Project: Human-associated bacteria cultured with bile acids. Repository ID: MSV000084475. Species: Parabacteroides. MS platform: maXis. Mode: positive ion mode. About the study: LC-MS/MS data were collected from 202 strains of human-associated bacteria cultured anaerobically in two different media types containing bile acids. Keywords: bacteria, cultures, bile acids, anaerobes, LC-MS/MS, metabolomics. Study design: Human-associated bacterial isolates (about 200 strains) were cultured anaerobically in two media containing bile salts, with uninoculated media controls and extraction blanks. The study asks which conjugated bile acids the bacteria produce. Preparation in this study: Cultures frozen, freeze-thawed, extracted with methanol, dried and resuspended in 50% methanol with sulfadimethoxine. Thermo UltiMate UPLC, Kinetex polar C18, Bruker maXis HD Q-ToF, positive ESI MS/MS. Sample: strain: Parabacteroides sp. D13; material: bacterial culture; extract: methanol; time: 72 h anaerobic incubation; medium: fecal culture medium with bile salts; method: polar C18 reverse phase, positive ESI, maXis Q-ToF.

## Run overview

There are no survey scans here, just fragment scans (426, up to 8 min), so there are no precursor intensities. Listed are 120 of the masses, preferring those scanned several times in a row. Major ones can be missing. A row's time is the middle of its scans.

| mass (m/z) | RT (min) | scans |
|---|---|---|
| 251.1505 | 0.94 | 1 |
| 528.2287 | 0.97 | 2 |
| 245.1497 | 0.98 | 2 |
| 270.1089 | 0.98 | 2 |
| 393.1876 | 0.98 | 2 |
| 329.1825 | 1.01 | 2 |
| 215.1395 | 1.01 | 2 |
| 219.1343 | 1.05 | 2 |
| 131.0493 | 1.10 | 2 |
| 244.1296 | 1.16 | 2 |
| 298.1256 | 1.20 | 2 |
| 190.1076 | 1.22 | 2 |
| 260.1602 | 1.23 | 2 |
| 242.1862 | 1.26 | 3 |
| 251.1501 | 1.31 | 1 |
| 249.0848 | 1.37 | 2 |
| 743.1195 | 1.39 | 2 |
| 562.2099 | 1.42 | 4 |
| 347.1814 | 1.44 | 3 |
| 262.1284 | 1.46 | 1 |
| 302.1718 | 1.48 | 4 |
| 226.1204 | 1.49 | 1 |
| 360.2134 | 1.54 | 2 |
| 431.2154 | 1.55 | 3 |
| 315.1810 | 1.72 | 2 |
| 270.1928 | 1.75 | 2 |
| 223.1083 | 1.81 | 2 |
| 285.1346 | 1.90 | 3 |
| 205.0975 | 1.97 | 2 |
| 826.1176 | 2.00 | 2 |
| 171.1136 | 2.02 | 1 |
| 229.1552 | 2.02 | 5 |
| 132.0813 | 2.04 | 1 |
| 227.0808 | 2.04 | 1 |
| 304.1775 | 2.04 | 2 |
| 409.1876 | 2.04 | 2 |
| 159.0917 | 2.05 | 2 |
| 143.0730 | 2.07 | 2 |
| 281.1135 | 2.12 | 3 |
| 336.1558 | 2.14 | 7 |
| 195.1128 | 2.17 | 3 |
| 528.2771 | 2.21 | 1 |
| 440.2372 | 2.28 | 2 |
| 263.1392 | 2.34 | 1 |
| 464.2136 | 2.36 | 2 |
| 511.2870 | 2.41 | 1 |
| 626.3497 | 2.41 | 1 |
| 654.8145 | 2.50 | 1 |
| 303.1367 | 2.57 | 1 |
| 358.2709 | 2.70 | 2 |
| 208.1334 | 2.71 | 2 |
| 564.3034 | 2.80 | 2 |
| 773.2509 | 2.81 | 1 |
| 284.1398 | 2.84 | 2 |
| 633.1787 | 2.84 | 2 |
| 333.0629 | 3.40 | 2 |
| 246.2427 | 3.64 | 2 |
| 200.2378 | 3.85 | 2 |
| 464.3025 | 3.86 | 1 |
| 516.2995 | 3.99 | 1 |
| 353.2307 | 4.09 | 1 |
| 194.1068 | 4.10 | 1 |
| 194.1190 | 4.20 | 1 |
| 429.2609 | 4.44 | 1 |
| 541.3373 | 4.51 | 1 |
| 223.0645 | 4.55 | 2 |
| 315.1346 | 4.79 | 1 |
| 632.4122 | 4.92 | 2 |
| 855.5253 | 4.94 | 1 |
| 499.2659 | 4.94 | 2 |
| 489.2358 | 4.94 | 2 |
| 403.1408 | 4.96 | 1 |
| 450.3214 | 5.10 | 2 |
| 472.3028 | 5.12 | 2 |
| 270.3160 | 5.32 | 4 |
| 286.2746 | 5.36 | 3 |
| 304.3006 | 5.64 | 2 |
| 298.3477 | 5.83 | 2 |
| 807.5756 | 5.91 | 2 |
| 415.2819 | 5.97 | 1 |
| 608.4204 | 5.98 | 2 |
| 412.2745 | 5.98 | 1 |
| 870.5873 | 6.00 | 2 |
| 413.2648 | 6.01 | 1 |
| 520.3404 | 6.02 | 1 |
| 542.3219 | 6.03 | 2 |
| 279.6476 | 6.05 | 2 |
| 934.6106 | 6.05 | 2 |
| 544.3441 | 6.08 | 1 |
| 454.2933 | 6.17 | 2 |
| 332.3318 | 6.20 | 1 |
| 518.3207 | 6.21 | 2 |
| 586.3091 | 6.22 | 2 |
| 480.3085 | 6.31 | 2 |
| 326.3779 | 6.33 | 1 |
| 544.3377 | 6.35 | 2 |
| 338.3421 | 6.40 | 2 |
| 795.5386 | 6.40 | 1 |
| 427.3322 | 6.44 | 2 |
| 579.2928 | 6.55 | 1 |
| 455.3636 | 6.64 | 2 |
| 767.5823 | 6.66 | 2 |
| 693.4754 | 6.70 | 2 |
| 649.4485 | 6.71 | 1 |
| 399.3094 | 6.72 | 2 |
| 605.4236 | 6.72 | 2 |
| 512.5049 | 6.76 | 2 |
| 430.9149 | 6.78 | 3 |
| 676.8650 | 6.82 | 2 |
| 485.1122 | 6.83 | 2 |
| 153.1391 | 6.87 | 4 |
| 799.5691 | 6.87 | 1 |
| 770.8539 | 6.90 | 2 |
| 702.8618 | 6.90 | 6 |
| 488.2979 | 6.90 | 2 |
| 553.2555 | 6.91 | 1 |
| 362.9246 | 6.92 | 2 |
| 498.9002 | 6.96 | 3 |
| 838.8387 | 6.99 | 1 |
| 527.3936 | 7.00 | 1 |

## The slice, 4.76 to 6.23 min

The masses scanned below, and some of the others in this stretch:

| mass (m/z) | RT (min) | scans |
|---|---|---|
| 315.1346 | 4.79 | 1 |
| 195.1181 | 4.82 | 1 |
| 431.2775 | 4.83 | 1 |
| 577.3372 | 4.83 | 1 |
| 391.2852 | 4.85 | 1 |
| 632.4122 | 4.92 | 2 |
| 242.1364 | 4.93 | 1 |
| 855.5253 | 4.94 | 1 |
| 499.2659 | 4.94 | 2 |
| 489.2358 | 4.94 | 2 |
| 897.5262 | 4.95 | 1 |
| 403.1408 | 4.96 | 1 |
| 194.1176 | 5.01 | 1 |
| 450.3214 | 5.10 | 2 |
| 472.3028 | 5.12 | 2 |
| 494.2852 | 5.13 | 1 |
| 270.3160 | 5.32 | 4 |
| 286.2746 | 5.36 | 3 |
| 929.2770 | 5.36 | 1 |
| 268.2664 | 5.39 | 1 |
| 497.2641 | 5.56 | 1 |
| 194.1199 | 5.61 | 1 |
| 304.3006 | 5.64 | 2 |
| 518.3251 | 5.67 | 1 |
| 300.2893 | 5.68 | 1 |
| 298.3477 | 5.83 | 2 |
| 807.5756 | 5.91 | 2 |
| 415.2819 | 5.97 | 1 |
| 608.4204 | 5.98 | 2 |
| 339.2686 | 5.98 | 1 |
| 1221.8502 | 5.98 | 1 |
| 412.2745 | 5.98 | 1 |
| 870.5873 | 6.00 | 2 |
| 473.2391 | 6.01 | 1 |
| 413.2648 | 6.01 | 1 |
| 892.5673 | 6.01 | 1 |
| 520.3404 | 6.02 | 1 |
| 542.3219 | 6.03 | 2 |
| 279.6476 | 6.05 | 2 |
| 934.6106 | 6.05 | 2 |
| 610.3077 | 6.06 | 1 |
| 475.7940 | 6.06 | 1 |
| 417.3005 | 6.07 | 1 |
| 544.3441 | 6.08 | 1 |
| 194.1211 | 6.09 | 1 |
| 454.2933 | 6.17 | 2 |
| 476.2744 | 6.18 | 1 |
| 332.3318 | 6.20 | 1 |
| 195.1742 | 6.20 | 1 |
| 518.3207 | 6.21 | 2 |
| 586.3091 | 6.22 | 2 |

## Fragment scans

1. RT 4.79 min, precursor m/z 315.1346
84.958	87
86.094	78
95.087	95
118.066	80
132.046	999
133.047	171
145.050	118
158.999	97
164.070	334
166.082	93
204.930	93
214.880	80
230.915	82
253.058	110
The ion is C17H19N2O4+. This scan alone may not settle the call. Much of the strong signal is not assigned to this ion.

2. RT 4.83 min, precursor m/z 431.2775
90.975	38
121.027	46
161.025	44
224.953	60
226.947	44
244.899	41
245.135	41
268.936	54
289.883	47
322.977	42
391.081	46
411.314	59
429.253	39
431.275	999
The ion is C24H40NaO5+. This scan alone may not settle the call.

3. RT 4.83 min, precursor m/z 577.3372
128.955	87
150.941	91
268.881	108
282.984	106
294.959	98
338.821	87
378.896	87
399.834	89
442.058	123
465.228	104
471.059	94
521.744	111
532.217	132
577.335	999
Best ion formula, uncertain: C30H50NaO9+. Another ion of the same compound would help confirm this.

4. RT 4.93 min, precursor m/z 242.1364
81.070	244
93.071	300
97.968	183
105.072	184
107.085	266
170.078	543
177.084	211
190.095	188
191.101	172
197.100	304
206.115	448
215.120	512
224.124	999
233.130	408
Neutral losses: 2 H2O to 206.115. Low-mass fragments fit 107.085 C8H11+.

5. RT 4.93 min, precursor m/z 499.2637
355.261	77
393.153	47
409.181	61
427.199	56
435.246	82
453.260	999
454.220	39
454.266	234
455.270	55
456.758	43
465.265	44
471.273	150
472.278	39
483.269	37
Ranked ion formulas (unconfirmed): C24H39N2O9+ 0.19. Neutral losses: CH2O2 to 453.260.

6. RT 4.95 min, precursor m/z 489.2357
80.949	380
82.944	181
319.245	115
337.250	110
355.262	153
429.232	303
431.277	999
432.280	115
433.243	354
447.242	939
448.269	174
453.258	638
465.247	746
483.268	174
Neutral losses: HCl to 453.258.

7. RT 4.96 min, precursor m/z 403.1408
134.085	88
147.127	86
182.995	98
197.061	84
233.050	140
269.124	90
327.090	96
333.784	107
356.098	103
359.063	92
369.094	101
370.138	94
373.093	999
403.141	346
Best ion formula, uncertain: C21H23O8+. Estimated probability 0.66. Class: Flavonoids.
Peaks:
197.061: C13H9O2+
373.093: C19H17O8+ (loss of C2H6)
403.141: precursor

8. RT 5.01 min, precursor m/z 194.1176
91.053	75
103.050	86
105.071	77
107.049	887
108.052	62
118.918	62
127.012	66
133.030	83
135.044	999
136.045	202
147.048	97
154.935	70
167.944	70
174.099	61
The ion is C11H16NO2+. This scan alone may not settle the call. Estimated probability 0.98.
Ranked candidates for C11H16NO2 [M]+:
(4-carboxyphenyl)methyl-trimethylazanium, C[N+](C)(C)Cc1ccc(C(=O)O)cc1, p=24%
other, p=76%
Peaks:
105.071: C8H9+ (loss of C3H7NO2)
107.049: C7H7O+ (loss of C4H9NO)
135.044: C8H7O2+ (loss of C3H9N)

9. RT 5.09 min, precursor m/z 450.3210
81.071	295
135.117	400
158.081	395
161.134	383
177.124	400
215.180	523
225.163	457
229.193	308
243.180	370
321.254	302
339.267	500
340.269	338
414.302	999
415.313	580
Likely glycodeoxycholic acid, CC(CCC(=O)NCC(=O)O)C1CCC2C3CCC4CC(O)CCC4(C)C3CC(O)C12C or a close isomer (C26H43NO5, [M+H]+).

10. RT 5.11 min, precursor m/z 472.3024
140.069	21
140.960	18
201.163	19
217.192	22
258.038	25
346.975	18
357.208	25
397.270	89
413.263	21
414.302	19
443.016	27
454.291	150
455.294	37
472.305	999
Appears at about the same time as scan 9, and the two masses fit one molecule, C26H43NO5, as [M+H]+ there and [M+Na]+ here. So this ion is probably C26H43NNaO5+.

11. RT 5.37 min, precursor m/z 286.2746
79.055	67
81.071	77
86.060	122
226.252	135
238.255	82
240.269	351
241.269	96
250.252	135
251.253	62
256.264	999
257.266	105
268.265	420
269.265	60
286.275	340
The ion is C17H36NO2+. This scan alone may not settle the call. Estimated probability 0.97.
Peaks:
81.071: C6H9+
86.060: C4H8NO+
240.269: C16H34N+ (loss of CH2O2)
250.252: C17H32N+ (loss of 2 H2O)
256.264: C16H34NO+ (loss of CH2O)
286.275: precursor

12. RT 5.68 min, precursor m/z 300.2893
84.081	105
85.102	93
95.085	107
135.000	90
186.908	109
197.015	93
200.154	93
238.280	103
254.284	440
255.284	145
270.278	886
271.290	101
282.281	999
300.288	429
Likely formula C18H37NO2 ([M+H]+, ion C18H38NO2+).

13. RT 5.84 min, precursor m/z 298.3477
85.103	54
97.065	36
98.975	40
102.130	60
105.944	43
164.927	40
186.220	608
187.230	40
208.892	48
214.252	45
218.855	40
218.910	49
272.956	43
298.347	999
The ion is C20H44N+. This scan alone may not settle the call.

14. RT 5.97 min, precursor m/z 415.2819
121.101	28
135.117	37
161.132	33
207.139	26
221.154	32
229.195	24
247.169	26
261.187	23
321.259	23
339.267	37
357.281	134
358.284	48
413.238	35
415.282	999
The ion is C24H40NaO4+. Estimated probability 1.00. Class: Steroids and steroid derivatives. May be an in-source fragment.
Peaks:
121.101: C9H13+
135.117: C10H15+
161.132: C12H17+
207.139: C13H19O2+
221.154: C14H21O2+
229.195: C17H25+
247.169: C16H23O2+
321.259: C24H33+
415.282: precursor

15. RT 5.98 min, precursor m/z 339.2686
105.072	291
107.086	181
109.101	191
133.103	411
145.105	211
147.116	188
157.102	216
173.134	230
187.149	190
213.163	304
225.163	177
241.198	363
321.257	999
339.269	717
Best ion formula, uncertain: C24H35O+.

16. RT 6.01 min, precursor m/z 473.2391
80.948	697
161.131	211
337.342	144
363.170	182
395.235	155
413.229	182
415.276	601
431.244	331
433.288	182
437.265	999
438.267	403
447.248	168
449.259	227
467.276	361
Best ion formula, uncertain: C24H33N4O6+. This spectrum alone may not be enough to confirm it. Much of the strong signal is not assigned to this ion.

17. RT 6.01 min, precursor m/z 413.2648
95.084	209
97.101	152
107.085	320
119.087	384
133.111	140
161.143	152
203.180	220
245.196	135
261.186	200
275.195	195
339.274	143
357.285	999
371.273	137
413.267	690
The ion is C24H38NaO4+. This scan alone may not settle the call. Much of the strong signal is not assigned to this ion.

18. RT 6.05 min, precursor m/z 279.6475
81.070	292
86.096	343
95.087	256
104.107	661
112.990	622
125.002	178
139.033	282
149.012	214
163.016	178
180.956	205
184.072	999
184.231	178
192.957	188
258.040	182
Unassigned.

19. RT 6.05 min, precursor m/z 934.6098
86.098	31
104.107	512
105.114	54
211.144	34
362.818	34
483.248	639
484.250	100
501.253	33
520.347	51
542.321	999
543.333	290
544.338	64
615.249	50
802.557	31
Best ion formula, uncertain: C50H90NNaO11P+. Another ion of the same compound would help confirm this. Estimated probability 0.68.
Peaks:
104.107: C5H14NO+
483.248: C23H41NaO7P+
542.321: C26H50NNaO7P+
543.333: C32H47O7+

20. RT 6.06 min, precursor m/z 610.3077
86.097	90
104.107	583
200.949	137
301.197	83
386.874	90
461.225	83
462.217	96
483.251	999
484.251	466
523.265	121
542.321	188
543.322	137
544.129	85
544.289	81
Low-mass fragments fit 104.107 C5H14NO+, 86.097 C5H12N+. Possible markers: 104.107 (choline).

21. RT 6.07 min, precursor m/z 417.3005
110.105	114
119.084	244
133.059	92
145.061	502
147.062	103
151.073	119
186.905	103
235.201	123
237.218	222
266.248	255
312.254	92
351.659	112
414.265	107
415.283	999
Best ion formula, uncertain: C26H41O4+. Much of the strong signal is not assigned to this ion.

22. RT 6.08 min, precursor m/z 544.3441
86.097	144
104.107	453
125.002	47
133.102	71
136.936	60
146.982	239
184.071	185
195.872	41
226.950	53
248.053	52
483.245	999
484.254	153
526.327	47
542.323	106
Low-mass fragments fit 133.102 C10H13+, 104.107 C5H14NO+. Possible markers: 104.107 (choline).

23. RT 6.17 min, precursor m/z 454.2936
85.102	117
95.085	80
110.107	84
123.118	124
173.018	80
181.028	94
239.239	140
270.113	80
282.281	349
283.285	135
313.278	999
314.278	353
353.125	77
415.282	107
The ion is C21H45NO7P+.

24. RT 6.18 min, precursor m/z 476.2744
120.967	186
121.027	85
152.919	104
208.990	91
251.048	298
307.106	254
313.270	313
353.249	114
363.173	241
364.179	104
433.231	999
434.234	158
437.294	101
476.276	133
Likely the lipid LPE 16:0 (C21H44NO7P, [M+Na]+).

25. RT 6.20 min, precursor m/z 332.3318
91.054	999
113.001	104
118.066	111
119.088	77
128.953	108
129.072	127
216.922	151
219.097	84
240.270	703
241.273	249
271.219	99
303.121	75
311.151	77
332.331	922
[M]+ of C23H42N; a weak lead is Benzyl-dimethyl-tetradecylammonium, CCCCCCCCCCCCCC[N+](C)(C)Cc1ccccc1 or something close to it. Estimated probability 0.52. Class: Benzene and substituted derivatives. This scan alone may not settle the call.
Peaks:
91.054: C7H7+
240.270: C16H34N+ (loss of C7H8)
332.331: precursor

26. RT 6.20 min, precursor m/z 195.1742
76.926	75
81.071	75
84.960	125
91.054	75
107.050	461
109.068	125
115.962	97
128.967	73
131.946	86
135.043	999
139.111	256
The ion is C13H23O+. This scan alone may not settle the call. Much of the strong signal is not assigned to this ion.

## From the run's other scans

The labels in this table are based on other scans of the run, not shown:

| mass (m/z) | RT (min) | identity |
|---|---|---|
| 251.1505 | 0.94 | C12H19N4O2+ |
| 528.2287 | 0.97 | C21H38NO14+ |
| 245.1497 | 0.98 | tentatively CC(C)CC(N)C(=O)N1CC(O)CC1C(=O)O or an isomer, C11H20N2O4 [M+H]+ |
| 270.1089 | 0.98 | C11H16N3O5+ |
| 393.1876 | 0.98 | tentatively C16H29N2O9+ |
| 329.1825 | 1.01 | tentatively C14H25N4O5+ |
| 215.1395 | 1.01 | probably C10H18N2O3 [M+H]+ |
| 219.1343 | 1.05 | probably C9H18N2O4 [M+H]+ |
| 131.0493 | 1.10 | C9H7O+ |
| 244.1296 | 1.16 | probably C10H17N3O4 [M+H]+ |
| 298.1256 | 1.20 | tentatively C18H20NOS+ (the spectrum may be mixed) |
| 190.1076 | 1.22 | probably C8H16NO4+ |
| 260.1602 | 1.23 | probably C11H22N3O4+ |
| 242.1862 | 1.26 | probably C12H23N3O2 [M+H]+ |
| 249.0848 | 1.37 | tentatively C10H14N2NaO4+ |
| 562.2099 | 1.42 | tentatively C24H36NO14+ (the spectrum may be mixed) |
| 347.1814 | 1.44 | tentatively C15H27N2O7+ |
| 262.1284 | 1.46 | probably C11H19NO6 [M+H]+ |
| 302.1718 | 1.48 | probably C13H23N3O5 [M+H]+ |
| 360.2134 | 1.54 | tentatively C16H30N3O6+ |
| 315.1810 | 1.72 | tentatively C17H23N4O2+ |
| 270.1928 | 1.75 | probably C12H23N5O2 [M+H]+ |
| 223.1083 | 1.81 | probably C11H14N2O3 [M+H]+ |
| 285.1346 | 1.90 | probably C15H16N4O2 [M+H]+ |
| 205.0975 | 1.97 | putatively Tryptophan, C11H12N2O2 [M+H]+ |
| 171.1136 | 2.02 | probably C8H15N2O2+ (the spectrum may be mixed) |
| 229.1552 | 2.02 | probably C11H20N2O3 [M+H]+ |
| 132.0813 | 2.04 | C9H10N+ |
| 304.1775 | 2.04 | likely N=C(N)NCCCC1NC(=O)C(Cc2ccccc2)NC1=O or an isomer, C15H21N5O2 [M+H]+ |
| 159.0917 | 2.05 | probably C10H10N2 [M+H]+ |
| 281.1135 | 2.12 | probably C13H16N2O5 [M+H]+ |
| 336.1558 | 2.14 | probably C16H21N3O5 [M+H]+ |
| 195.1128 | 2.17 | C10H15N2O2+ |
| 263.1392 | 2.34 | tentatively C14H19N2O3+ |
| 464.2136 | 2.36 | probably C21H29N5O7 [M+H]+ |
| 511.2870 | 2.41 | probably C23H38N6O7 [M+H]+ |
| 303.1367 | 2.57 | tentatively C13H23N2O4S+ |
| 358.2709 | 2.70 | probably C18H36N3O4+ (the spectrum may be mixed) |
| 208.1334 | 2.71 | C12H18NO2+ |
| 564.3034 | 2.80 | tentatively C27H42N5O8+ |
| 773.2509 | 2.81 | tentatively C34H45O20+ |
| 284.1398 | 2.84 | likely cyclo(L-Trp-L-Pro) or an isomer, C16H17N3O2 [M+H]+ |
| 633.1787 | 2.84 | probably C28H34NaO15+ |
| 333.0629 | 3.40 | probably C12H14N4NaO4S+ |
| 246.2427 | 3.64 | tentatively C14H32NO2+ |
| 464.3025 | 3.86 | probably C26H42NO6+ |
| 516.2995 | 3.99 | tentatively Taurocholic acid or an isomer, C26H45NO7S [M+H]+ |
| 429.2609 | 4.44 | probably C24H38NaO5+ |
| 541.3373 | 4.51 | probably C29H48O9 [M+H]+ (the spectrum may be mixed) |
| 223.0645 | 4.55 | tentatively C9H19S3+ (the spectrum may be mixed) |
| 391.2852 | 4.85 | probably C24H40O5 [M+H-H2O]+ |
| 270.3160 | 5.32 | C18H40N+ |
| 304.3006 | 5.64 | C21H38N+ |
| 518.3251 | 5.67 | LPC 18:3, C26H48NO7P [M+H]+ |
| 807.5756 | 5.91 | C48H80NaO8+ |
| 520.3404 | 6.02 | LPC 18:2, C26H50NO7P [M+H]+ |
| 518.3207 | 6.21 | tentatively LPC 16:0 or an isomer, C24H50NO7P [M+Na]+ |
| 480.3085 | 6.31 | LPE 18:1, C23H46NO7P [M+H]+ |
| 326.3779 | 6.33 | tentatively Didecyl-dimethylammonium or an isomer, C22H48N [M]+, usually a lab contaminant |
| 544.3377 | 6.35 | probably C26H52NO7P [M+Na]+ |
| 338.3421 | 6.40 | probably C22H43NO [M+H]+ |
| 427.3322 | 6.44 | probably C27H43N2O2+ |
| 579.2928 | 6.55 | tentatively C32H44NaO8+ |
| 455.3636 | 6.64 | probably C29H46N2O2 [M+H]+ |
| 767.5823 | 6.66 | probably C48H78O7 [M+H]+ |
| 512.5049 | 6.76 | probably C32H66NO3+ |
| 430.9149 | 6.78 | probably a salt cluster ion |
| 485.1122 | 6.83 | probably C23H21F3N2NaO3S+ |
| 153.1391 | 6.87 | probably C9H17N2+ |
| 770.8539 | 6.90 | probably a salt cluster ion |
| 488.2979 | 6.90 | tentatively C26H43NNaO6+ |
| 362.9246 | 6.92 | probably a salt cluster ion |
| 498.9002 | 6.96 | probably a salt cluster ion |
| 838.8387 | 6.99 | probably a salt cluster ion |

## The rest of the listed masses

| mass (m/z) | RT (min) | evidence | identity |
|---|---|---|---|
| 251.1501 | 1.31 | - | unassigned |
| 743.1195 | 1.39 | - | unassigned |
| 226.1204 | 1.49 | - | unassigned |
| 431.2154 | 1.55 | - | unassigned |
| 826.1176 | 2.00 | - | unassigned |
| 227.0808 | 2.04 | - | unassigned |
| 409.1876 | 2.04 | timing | probably [2M+H]+ of the molecule that gives 205.0975 (putatively Tryptophan) |
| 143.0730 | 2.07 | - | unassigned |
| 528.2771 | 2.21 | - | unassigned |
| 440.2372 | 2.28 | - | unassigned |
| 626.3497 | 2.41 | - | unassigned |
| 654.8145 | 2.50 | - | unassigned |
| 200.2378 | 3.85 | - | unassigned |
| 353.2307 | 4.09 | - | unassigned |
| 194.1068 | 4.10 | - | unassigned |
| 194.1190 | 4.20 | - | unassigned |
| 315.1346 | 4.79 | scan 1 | probably C17H19N2O4+ (the spectrum may be mixed) |
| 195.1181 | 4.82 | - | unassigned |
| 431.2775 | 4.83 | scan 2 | probably C24H40NaO5+ |
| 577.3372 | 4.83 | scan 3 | tentatively C30H50NaO9+ |
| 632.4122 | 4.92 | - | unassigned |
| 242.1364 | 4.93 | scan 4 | unassigned |
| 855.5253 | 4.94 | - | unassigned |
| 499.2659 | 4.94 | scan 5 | unassigned |
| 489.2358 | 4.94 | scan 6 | unassigned |
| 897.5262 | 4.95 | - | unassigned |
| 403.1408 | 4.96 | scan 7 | tentatively C21H23O8+ |
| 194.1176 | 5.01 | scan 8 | probably C11H16NO2+ |
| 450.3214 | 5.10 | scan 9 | likely glycodeoxycholic acid or an isomer, C26H43NO5 [M+H]+ |
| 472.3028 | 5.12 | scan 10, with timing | probably [M+Na]+ of the molecule that gives 450.3214 (likely glycodeoxycholic acid or an isomer) |
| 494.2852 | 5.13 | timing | probably [M+2Na-H]+ of the molecule that gives 450.3214 (likely glycodeoxycholic acid or an isomer) |
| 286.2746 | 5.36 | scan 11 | probably C17H36NO2+ |
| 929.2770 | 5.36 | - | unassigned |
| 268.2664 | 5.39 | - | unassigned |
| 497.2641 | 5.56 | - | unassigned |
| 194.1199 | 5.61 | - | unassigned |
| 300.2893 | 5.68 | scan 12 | probably C18H37NO2 [M+H]+ |
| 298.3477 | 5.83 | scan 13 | probably C20H44N+ |
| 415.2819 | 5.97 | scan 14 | C24H40NaO4+ |
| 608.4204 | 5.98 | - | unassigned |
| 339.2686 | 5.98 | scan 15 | tentatively C24H35O+ |
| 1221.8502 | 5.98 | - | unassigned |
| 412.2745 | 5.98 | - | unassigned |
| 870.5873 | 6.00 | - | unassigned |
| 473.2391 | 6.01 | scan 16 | tentatively C24H33N4O6+ (the spectrum may be mixed) |
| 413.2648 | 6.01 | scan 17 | probably C24H38NaO4+ (the spectrum may be mixed) |
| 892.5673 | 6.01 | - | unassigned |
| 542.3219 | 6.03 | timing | probably [M+Na]+ of the molecule that gives 520.3404 (LPC 18:2) |
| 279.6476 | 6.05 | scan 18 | unassigned |
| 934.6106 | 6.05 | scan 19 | tentatively C50H90NNaO11P+ |
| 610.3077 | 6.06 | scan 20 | unassigned |
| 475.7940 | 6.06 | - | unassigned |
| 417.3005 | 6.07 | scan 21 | tentatively C26H41O4+ (the spectrum may be mixed) |
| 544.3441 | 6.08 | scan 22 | unassigned |
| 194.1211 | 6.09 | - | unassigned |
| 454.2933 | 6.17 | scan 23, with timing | probably [M+H]+ of the molecule that gives 476.2744 (likely LPE 16:0) |
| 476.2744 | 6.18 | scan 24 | likely LPE 16:0, C21H44NO7P [M+Na]+ |
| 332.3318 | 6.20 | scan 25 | tentatively Benzyl-dimethyl-tetradecylammonium or an isomer, C23H42N [M]+, usually a lab contaminant |
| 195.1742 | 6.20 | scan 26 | probably C13H23O+ (the spectrum may be mixed) |
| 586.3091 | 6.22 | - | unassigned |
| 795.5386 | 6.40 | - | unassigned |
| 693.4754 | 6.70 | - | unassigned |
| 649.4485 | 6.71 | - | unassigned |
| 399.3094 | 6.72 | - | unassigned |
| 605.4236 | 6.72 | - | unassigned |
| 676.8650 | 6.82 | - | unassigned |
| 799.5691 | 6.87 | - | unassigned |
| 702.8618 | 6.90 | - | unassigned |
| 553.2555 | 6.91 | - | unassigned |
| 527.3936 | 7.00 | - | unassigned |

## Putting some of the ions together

- At 1.97 min, 2 masses probably come from one molecule, putatively Tryptophan (C11H12N2O2): 205.0975 [M+H]+ and 409.1876 [2M+H]+.
- At 5.10 min, 3 masses probably come from one molecule, likely glycodeoxycholic acid or an isomer (C26H43NO5): 450.3214 [M+H]+, 472.3028 [M+Na]+ and 494.2852 [M+2Na-H]+.
- At 6.02 min, 2 masses probably come from one molecule, LPC 18:2 (C26H50NO7P): 520.3404 [M+H]+ and 542.3219 [M+Na]+.
- At 6.18 min, 2 masses probably come from one molecule, likely LPE 16:0 (C21H44NO7P): 476.2744 [M+Na]+ and 454.2933 [M+H]+.